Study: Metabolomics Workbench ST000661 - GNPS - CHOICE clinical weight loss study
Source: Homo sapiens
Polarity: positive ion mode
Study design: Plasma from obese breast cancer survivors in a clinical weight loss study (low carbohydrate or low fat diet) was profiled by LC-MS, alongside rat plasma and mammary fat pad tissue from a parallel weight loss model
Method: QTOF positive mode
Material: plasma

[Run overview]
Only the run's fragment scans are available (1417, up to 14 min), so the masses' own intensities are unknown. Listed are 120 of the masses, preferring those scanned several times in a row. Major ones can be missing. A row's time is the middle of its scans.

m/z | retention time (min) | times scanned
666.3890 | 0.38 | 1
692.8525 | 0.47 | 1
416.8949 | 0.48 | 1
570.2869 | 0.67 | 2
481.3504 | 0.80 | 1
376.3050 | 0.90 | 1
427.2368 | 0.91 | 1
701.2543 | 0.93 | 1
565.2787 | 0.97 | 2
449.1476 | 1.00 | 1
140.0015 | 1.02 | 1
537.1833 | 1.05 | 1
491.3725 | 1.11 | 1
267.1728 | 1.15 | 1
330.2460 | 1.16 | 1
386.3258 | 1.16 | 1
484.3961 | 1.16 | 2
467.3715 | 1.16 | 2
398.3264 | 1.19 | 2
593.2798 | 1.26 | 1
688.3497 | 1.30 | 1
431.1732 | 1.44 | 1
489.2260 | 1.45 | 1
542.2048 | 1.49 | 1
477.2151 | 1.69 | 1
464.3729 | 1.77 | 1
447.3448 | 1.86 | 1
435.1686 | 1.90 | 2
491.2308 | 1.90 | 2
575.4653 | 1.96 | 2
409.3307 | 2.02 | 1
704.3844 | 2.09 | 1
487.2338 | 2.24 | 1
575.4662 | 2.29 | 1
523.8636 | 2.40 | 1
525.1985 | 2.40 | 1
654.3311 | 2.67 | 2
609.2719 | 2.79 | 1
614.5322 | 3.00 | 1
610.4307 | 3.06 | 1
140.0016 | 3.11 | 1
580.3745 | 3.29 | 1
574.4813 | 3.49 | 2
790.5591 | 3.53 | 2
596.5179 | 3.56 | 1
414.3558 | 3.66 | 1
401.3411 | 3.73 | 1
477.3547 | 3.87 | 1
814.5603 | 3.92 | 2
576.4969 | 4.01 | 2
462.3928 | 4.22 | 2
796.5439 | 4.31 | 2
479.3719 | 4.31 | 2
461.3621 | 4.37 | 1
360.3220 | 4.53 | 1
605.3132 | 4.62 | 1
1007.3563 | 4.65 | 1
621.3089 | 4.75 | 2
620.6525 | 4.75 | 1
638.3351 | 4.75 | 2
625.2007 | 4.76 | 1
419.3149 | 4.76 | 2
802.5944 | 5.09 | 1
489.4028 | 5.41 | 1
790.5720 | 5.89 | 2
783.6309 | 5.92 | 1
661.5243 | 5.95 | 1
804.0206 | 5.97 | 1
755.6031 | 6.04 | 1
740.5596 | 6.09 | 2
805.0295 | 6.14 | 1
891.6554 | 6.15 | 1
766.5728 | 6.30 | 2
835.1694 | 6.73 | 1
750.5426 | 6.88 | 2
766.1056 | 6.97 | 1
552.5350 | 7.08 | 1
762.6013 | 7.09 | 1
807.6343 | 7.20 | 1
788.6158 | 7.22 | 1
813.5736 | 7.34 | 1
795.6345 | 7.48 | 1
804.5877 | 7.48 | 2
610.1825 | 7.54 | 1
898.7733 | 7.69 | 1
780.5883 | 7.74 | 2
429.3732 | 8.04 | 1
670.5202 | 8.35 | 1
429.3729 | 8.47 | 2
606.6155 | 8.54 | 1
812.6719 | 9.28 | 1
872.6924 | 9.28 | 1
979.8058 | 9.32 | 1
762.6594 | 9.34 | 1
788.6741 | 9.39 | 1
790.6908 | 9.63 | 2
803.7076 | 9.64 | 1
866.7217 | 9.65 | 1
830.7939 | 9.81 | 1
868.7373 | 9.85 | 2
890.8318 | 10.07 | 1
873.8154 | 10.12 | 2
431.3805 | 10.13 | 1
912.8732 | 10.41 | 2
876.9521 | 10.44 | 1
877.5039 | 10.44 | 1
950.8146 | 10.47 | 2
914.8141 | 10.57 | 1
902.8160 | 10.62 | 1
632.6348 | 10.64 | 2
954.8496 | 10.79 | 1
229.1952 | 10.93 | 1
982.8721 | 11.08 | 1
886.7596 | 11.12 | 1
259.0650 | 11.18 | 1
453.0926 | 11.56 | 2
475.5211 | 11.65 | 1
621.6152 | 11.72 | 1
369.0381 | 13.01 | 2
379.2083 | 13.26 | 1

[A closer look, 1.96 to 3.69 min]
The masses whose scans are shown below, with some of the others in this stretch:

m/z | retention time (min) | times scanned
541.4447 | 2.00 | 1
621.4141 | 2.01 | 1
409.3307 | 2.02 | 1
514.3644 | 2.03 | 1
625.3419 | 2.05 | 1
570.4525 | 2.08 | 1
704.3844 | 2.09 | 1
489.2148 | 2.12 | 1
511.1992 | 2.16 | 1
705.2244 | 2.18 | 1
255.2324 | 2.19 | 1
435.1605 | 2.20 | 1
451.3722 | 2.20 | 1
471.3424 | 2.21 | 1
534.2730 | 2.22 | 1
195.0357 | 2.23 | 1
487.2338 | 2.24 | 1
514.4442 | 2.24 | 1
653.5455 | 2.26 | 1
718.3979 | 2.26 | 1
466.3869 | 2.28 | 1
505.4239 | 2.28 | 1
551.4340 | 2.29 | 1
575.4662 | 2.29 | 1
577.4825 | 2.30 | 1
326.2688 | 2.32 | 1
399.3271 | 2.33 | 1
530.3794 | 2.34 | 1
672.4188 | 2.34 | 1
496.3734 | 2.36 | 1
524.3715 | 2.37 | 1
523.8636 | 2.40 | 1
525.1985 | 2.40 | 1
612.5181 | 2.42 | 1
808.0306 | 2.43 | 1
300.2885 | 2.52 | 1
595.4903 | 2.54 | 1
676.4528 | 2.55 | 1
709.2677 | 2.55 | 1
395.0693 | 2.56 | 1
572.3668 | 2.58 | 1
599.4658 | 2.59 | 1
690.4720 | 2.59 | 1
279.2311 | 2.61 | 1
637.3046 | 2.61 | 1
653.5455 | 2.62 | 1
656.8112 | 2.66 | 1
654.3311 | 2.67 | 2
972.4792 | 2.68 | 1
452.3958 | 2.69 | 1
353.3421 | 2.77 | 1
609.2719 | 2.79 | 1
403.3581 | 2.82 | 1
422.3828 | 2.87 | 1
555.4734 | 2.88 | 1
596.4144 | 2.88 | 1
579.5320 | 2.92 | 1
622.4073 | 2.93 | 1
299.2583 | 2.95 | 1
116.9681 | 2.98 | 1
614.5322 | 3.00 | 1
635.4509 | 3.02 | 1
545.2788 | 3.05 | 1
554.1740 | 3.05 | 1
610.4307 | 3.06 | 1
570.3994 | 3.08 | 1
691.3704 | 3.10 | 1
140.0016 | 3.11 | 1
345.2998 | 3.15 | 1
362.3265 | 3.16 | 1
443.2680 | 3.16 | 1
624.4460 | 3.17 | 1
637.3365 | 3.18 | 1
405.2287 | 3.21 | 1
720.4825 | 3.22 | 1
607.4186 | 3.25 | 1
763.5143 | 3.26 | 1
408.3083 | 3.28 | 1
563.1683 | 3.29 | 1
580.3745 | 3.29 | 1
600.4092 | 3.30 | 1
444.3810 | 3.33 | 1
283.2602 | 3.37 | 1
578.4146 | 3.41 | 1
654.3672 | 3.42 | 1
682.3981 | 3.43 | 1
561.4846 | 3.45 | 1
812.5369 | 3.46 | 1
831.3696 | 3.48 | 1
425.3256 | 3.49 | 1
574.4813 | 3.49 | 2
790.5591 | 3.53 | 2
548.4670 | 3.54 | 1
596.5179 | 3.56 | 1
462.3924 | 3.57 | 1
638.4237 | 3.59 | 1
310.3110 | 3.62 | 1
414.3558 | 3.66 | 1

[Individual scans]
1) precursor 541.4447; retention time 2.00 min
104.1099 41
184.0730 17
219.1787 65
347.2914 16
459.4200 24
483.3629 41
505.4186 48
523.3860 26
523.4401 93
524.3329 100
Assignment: Ion formula probably C32H61O6+. Another ion of the same compound would help confirm this.

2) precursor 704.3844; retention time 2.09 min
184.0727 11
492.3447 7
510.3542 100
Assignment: C44H51FN3O4+ fits the precursor's mass; [M+H]+ of C44H50FN3O4. Structure not assigned.
Peak assignments: 492.3447 C32H46NO3+; 510.3542 C36H45FN+

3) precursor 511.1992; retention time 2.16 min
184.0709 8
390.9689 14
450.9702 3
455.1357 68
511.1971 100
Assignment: Ion formula probably C23H38NaO7P2+. Another ion of the same compound would help confirm this.
Peak assignments: 455.1357 C19H30NaO7P2+ (C4H8 lost); 511.1971 precursor

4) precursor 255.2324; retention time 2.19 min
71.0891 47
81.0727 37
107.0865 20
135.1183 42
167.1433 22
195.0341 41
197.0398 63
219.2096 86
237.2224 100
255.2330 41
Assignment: Likely formula C16H30O2 ([M+H]+, ion C16H31O2+).

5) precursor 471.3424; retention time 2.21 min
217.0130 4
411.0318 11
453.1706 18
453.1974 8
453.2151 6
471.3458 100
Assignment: Ion formula probably C28H48NaO4+. Another ion of the same compound would help confirm this.

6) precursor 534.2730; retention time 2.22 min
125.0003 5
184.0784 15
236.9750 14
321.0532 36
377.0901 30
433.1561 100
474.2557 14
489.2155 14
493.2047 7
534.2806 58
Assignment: Mass differences fit C2H7N to 489.2155. Formula candidates: C25H46NO7P2+ 0.15.

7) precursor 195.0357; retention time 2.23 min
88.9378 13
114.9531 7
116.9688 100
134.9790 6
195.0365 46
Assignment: Reads as inorganic or metal-containing ion.

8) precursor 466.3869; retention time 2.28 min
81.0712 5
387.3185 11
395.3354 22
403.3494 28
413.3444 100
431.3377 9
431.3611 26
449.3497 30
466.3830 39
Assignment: Ion formula probably C28H52NO4+. A better scan would help confirm this.

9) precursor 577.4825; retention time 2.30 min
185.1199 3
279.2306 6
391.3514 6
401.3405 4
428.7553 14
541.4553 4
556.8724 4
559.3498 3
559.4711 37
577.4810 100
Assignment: Ion formula probably C36H65O5+.
Peak assignments: 279.2306 C18H31O2+; 401.3405 C27H45O2+; 559.4711 C36H63O4+ (H2O lost); 577.4810 precursor

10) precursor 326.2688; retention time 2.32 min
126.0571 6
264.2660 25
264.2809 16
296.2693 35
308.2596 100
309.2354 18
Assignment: Ion formula probably C19H36NO3+.
Peak assignments: 308.2596 C19H34NO2+ (H2O lost)

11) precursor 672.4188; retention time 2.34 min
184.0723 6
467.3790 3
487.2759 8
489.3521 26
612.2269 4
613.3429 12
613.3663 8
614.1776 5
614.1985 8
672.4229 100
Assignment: Tentatively the lipid PC 25:1;O (C33H64NO9P, [M+Na]+).

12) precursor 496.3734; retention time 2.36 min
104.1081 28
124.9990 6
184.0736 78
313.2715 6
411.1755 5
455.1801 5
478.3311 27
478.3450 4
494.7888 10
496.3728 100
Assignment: Ion formula probably C25H55NO6P+. A better scan would help confirm this.
Peak assignments: 124.9990 C2H6O4P+; 184.0736 C5H15NO4P+; 496.3728 precursor

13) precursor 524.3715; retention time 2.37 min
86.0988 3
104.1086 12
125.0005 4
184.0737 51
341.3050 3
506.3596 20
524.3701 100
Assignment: C26H54NO7P, seen as [M+H]+: LPC 18:0.
Peak assignments: 125.0005 C2H6O4P+; 184.0737 C5H15NO4P+; 341.3050 C21H41O3+; 506.3596 C26H53NO6P+ (H2O lost); 524.3701 precursor

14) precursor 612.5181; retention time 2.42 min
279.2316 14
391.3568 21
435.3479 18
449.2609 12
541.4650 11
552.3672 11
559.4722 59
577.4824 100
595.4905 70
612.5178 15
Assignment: Likely formula C36H66O6 ([M+NH4]+, ion C36H70NO6+).
Peak assignments: 279.2316 C18H31O2+; 391.3568 C26H47O2+; 559.4722 C36H63O4+ (2 H2O + NH3 lost); 577.4824 C36H65O5+ (H2O + NH3 lost); 595.4905 C36H67O6+ (NH3 lost); 612.5178 precursor

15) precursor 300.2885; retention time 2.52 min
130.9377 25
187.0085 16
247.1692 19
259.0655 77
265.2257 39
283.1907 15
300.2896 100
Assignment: Ion formula probably C18H38NO2+. Much of the strong signal is not assigned to this ion.

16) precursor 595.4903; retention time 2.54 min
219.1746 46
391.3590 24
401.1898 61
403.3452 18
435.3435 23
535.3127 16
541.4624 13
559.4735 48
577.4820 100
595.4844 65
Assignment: Likely formula C36H66O6 ([M+H]+, ion C36H67O6+).
Peak assignments: 219.1746 C15H23O+; 391.3590 C26H47O2+; 541.4624 C36H61O3+ (3 H2O lost); 559.4735 C36H63O4+ (2 H2O lost); 577.4820 C36H65O5+ (H2O lost)

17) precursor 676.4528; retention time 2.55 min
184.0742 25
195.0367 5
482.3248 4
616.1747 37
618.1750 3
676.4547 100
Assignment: Ion formula probably C35H67NO9P+.

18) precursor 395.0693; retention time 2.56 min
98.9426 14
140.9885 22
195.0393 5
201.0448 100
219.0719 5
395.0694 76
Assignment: Formula candidates: C20H15N2O5S+ 0.40.

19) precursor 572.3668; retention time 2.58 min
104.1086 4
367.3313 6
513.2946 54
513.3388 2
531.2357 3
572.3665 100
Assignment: Likely formula C28H56NO7P ([M+Na]+, ion C28H56NNaO7P+). Class: Glycerophospholipids.
Peak assignments: 513.2946 C25H47NaO7P+ (C3H9N lost); 572.3665 precursor

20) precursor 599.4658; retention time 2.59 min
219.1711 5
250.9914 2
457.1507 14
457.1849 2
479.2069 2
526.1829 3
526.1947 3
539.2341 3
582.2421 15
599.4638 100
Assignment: Ion formula probably C36H64NaO5+. Another ion of the same compound would help confirm this.

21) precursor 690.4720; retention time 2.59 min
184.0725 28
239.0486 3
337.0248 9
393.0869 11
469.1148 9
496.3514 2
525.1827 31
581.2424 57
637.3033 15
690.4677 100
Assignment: Ion formula probably C36H69NO9P+.

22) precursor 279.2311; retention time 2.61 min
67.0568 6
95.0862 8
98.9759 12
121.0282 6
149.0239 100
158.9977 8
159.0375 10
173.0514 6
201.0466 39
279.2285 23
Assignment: Ion formula probably C18H31O2+. Another ion of the same compound would help confirm this. Much of the strong signal is not assigned to this ion.

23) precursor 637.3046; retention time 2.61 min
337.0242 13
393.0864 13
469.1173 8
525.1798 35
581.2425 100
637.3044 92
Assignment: Ion formula probably C33H51O8P2+. Another ion of the same compound would help confirm this.
Peak assignments: 337.0242 C11H15O8P2+; 393.0864 C15H23O8P2+; 469.1173 C21H27O8P2+; 525.1798 C25H35O8P2+; 581.2425 C29H43O8P2+ (C4H8 lost); 637.3044 precursor

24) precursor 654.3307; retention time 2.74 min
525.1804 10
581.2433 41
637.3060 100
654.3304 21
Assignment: [M+NH4]+ of C33H50O8P2; best candidate, uncertain: CC(C)(C)c1ccc(OP2(=O)OCC3(CO2)COP(=O)(Oc2ccc(C(C)(C)C)cc2C(C)(C)C)OC3)c(C(C)(C)C)c1.
Candidates for C33H50O8P2 [M+NH4]+, with the chance of each: CC(C)(C)c1ccc(OP2(=O)OCC3(CO2)COP(=O)(Oc2ccc(C(C)(C)C)cc2C(C)(C)C)OC3)c(C(C)(C)C)c1 0.63; not listed 0.37
Peak assignments: 525.1804 C25H35O8P2+; 581.2433 C29H43O8P2+ (C4H11N lost); 637.3060 C33H51O8P2+ (NH3 lost); 654.3304 precursor

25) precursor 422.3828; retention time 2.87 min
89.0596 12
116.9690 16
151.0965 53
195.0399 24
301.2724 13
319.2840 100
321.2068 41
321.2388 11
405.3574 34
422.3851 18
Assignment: Mass differences fit NH3 to 405.3574. Fragments with one fitting formula: 89.0596 C4H9O2+.

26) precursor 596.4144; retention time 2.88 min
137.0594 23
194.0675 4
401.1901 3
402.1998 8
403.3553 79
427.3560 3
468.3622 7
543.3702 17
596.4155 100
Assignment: Likely formula C33H54O8 ([M+NH4]+, ion C33H58NO8+).
Peak assignments: 137.0594 C8H9O2+; 403.3553 C27H47O2+; 427.3560 C29H47O2+; 543.3702 C33H51O6+ (2 H2O + NH3 lost); 596.4155 precursor

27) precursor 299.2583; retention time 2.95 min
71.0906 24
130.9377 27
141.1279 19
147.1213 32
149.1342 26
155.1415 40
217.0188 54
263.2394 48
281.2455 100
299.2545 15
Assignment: Likely formula C18H34O3 ([M+H]+, ion C18H35O3+).

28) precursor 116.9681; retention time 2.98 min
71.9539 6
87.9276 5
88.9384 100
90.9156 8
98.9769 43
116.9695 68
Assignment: Reads as inorganic or metal-containing ion.

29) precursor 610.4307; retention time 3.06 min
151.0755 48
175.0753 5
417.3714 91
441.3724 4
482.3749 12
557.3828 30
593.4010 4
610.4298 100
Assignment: Likely formula C34H56O8 ([M+NH4]+, ion C34H60NO8+).
Candidates for C34H56O8 [M+NH4]+, with the chance of each: Cc1c(OC2OC(C(=O)O)C(O)C(O)C2O)cc2c(c1C)OC(C)(CCCC(C)CCCC(C)CCCC(C)C)CC2 (in silico) 0.19; not listed 0.81
Peak assignments: 151.0755 C9H11O2+; 175.0753 C11H11O2+; 417.3714 C28H49O2+; 441.3724 C30H49O2+; 482.3749 C32H50O3+•; 557.3828 C34H53O6+ (2 H2O + NH3 lost); 610.4298 precursor

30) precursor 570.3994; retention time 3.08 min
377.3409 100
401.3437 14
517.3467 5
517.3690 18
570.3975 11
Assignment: Ion formula probably C31H56NO8+.
Peak assignments: 377.3409 C25H45O2+; 570.3975 precursor

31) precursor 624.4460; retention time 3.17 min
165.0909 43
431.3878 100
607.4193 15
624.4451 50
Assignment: Likely formula C35H58O8 ([M+NH4]+, ion C35H62NO8+).
Candidates for C35H58O8 [M+NH4]+, with the chance of each: Cc1c(C)c2c(c(C)c1OC1OC(C(=O)O)C(O)C(O)C1O)CCC(C)(CCCC(C)CCCC(C)CCCC(C)C)O2 (in silico) 0.23; not listed 0.77
Peak assignments: 165.0909 C10H13O2+; 431.3878 C29H51O2+; 607.4193 C35H59O8+ (NH3 lost); 624.4451 precursor

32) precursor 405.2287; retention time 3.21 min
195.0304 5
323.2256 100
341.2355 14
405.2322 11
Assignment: Formula candidates: C24H29N4O2+ 0.22.

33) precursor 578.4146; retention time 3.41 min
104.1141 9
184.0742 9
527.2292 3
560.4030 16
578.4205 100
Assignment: The ion is C30H61NO7P+. A better scan would help confirm this.

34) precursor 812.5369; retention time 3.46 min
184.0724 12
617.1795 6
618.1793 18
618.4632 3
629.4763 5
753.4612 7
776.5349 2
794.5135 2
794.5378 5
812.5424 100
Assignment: Ion formula probably C42H80NNaO10P+. Another ion of the same compound would help confirm this.

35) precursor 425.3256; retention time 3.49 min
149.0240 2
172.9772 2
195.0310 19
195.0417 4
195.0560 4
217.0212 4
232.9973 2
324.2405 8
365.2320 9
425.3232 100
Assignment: Ion formula probably C23H46NaO5+. Another ion of the same compound would help confirm this.

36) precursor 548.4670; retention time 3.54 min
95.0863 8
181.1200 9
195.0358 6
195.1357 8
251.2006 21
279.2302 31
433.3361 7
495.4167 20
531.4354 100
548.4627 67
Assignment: Fragments with one fitting formula: 95.0863 C7H11+.

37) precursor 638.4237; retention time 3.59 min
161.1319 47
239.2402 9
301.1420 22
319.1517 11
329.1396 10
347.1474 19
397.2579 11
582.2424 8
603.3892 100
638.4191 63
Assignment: Mass differences fit H2O + NH3 to 603.3892. Fragments with one fitting formula: 161.1319 C12H17+. Formula candidates: C33H61NNaO9+ 0.43.

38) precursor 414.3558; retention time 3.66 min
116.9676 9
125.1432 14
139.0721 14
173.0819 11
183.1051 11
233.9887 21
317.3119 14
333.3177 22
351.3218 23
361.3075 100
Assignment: The ion is C24H48NO4+. A better scan would help confirm this.

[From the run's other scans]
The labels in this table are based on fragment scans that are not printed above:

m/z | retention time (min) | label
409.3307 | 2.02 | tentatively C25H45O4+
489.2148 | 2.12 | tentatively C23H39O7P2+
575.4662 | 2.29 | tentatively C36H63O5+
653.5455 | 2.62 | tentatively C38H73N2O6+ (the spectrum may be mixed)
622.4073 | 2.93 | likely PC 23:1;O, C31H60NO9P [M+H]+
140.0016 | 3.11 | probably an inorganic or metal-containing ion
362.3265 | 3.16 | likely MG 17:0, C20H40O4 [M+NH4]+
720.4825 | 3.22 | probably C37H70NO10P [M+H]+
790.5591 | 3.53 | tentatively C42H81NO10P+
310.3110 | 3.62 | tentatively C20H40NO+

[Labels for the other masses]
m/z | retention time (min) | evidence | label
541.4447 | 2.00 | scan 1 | tentatively C32H61O6+
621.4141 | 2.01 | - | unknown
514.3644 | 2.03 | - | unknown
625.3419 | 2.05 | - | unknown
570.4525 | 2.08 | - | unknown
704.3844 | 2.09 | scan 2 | probably C44H50FN3O4 [M+H]+
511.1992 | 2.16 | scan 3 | tentatively C23H38NaO7P2+
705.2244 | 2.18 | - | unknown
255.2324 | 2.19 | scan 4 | probably C16H30O2 [M+H]+
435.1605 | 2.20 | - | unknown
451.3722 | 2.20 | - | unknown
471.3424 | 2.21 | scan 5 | tentatively C28H48NaO4+
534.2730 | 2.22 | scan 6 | unknown
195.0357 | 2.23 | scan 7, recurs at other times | probably an inorganic or metal-containing ion (perhaps background, or a peak's tail)
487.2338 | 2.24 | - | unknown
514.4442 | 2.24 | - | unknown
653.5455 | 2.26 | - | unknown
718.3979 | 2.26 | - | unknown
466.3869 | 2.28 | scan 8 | tentatively C28H52NO4+
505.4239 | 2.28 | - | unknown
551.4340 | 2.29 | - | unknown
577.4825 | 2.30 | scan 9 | tentatively C36H65O5+
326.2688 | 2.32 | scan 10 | tentatively C19H36NO3+
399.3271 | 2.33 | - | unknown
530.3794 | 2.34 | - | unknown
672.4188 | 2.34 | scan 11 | tentatively PC 25:1;O, C33H64NO9P [M+Na]+
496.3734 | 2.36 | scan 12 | tentatively C25H55NO6P+
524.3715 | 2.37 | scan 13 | putatively LPC 18:0, C26H54NO7P [M+H]+
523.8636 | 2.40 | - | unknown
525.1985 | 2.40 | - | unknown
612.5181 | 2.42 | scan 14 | probably C36H66O6 [M+NH4]+
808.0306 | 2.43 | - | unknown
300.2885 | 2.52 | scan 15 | tentatively C18H38NO2+ (the spectrum may be mixed)
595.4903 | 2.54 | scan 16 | probably C36H66O6 [M+H]+
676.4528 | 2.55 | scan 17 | tentatively C35H67NO9P+
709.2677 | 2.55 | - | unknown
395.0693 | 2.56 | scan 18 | unknown
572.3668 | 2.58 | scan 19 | probably C28H56NO7P [M+Na]+
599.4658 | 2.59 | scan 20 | tentatively C36H64NaO5+
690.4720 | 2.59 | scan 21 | tentatively C36H69NO9P+
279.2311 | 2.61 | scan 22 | tentatively C18H31O2+ (the spectrum may be mixed)
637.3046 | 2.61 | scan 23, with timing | probably [M+H]+ of the molecule that gives 654.3311 (C33H50O8P2), usually a lab contaminant
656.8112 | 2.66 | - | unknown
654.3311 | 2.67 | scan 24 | tentatively CC(C)(C)c1ccc(OP2(=O)OCC3(CO2)COP(=O)(Oc2ccc(C(C)(C)C)cc2C(C)(C)C)OC3)c(C(C)(C)C)c1, C33H50O8P2 [M+NH4]+, usually a lab contaminant
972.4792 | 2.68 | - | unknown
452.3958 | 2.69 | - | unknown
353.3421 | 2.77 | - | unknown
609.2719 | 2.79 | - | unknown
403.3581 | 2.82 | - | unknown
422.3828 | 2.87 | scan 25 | unknown
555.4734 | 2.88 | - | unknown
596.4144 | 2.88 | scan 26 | probably C33H54O8 [M+NH4]+
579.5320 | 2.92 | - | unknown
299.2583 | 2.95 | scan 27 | probably C18H34O3 [M+H]+
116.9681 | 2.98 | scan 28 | probably an inorganic or metal-containing ion
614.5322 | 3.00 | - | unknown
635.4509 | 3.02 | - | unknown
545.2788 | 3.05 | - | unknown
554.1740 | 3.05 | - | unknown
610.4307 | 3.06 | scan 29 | probably C34H56O8 [M+NH4]+
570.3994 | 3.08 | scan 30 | tentatively C31H56NO8+
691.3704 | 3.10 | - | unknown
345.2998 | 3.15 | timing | probably [M+H]+ of the molecule that gives 362.3265 (likely MG 17:0)
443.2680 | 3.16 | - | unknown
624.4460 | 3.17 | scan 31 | probably C35H58O8 [M+NH4]+
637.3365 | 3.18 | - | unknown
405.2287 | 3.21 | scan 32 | unknown
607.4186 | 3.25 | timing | probably [M+H]+ of the molecule that gives 624.4460 (C35H58O8)
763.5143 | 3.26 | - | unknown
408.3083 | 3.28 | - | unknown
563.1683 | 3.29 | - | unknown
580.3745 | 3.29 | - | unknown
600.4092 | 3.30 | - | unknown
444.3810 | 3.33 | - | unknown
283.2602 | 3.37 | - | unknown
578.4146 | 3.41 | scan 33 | probably C30H61NO7P+
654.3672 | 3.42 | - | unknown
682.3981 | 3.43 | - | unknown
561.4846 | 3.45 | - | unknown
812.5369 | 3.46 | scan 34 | tentatively C42H80NNaO10P+
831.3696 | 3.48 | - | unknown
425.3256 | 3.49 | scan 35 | tentatively C23H46NaO5+
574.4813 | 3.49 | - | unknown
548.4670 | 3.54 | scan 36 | unknown
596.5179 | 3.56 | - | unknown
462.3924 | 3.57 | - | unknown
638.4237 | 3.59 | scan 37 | unknown
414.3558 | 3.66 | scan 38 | probably C24H48NO4+

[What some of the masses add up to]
- At 2.67 min, 2 masses probably come from one molecule, tentatively CC(C)(C)c1ccc(OP2(=O)OCC3(CO2)COP(=O)(Oc2ccc(C(C)(C)C)cc2C(C)(C)C)OC3)c(C(C)(C)C)c1 (C33H50O8P2), usually a lab contaminant: 654.3311 [M+NH4]+ and 637.3046 [M+H]+.
- At 3.16 min, 2 masses probably come from one molecule, likely MG 17:0 (C20H40O4): 362.3265 [M+NH4]+ and 345.2998 [M+H]+.
- At 3.17 min, 2 masses probably come from one molecule, C35H58O8: 624.4460 [M+NH4]+ and 607.4186 [M+H]+.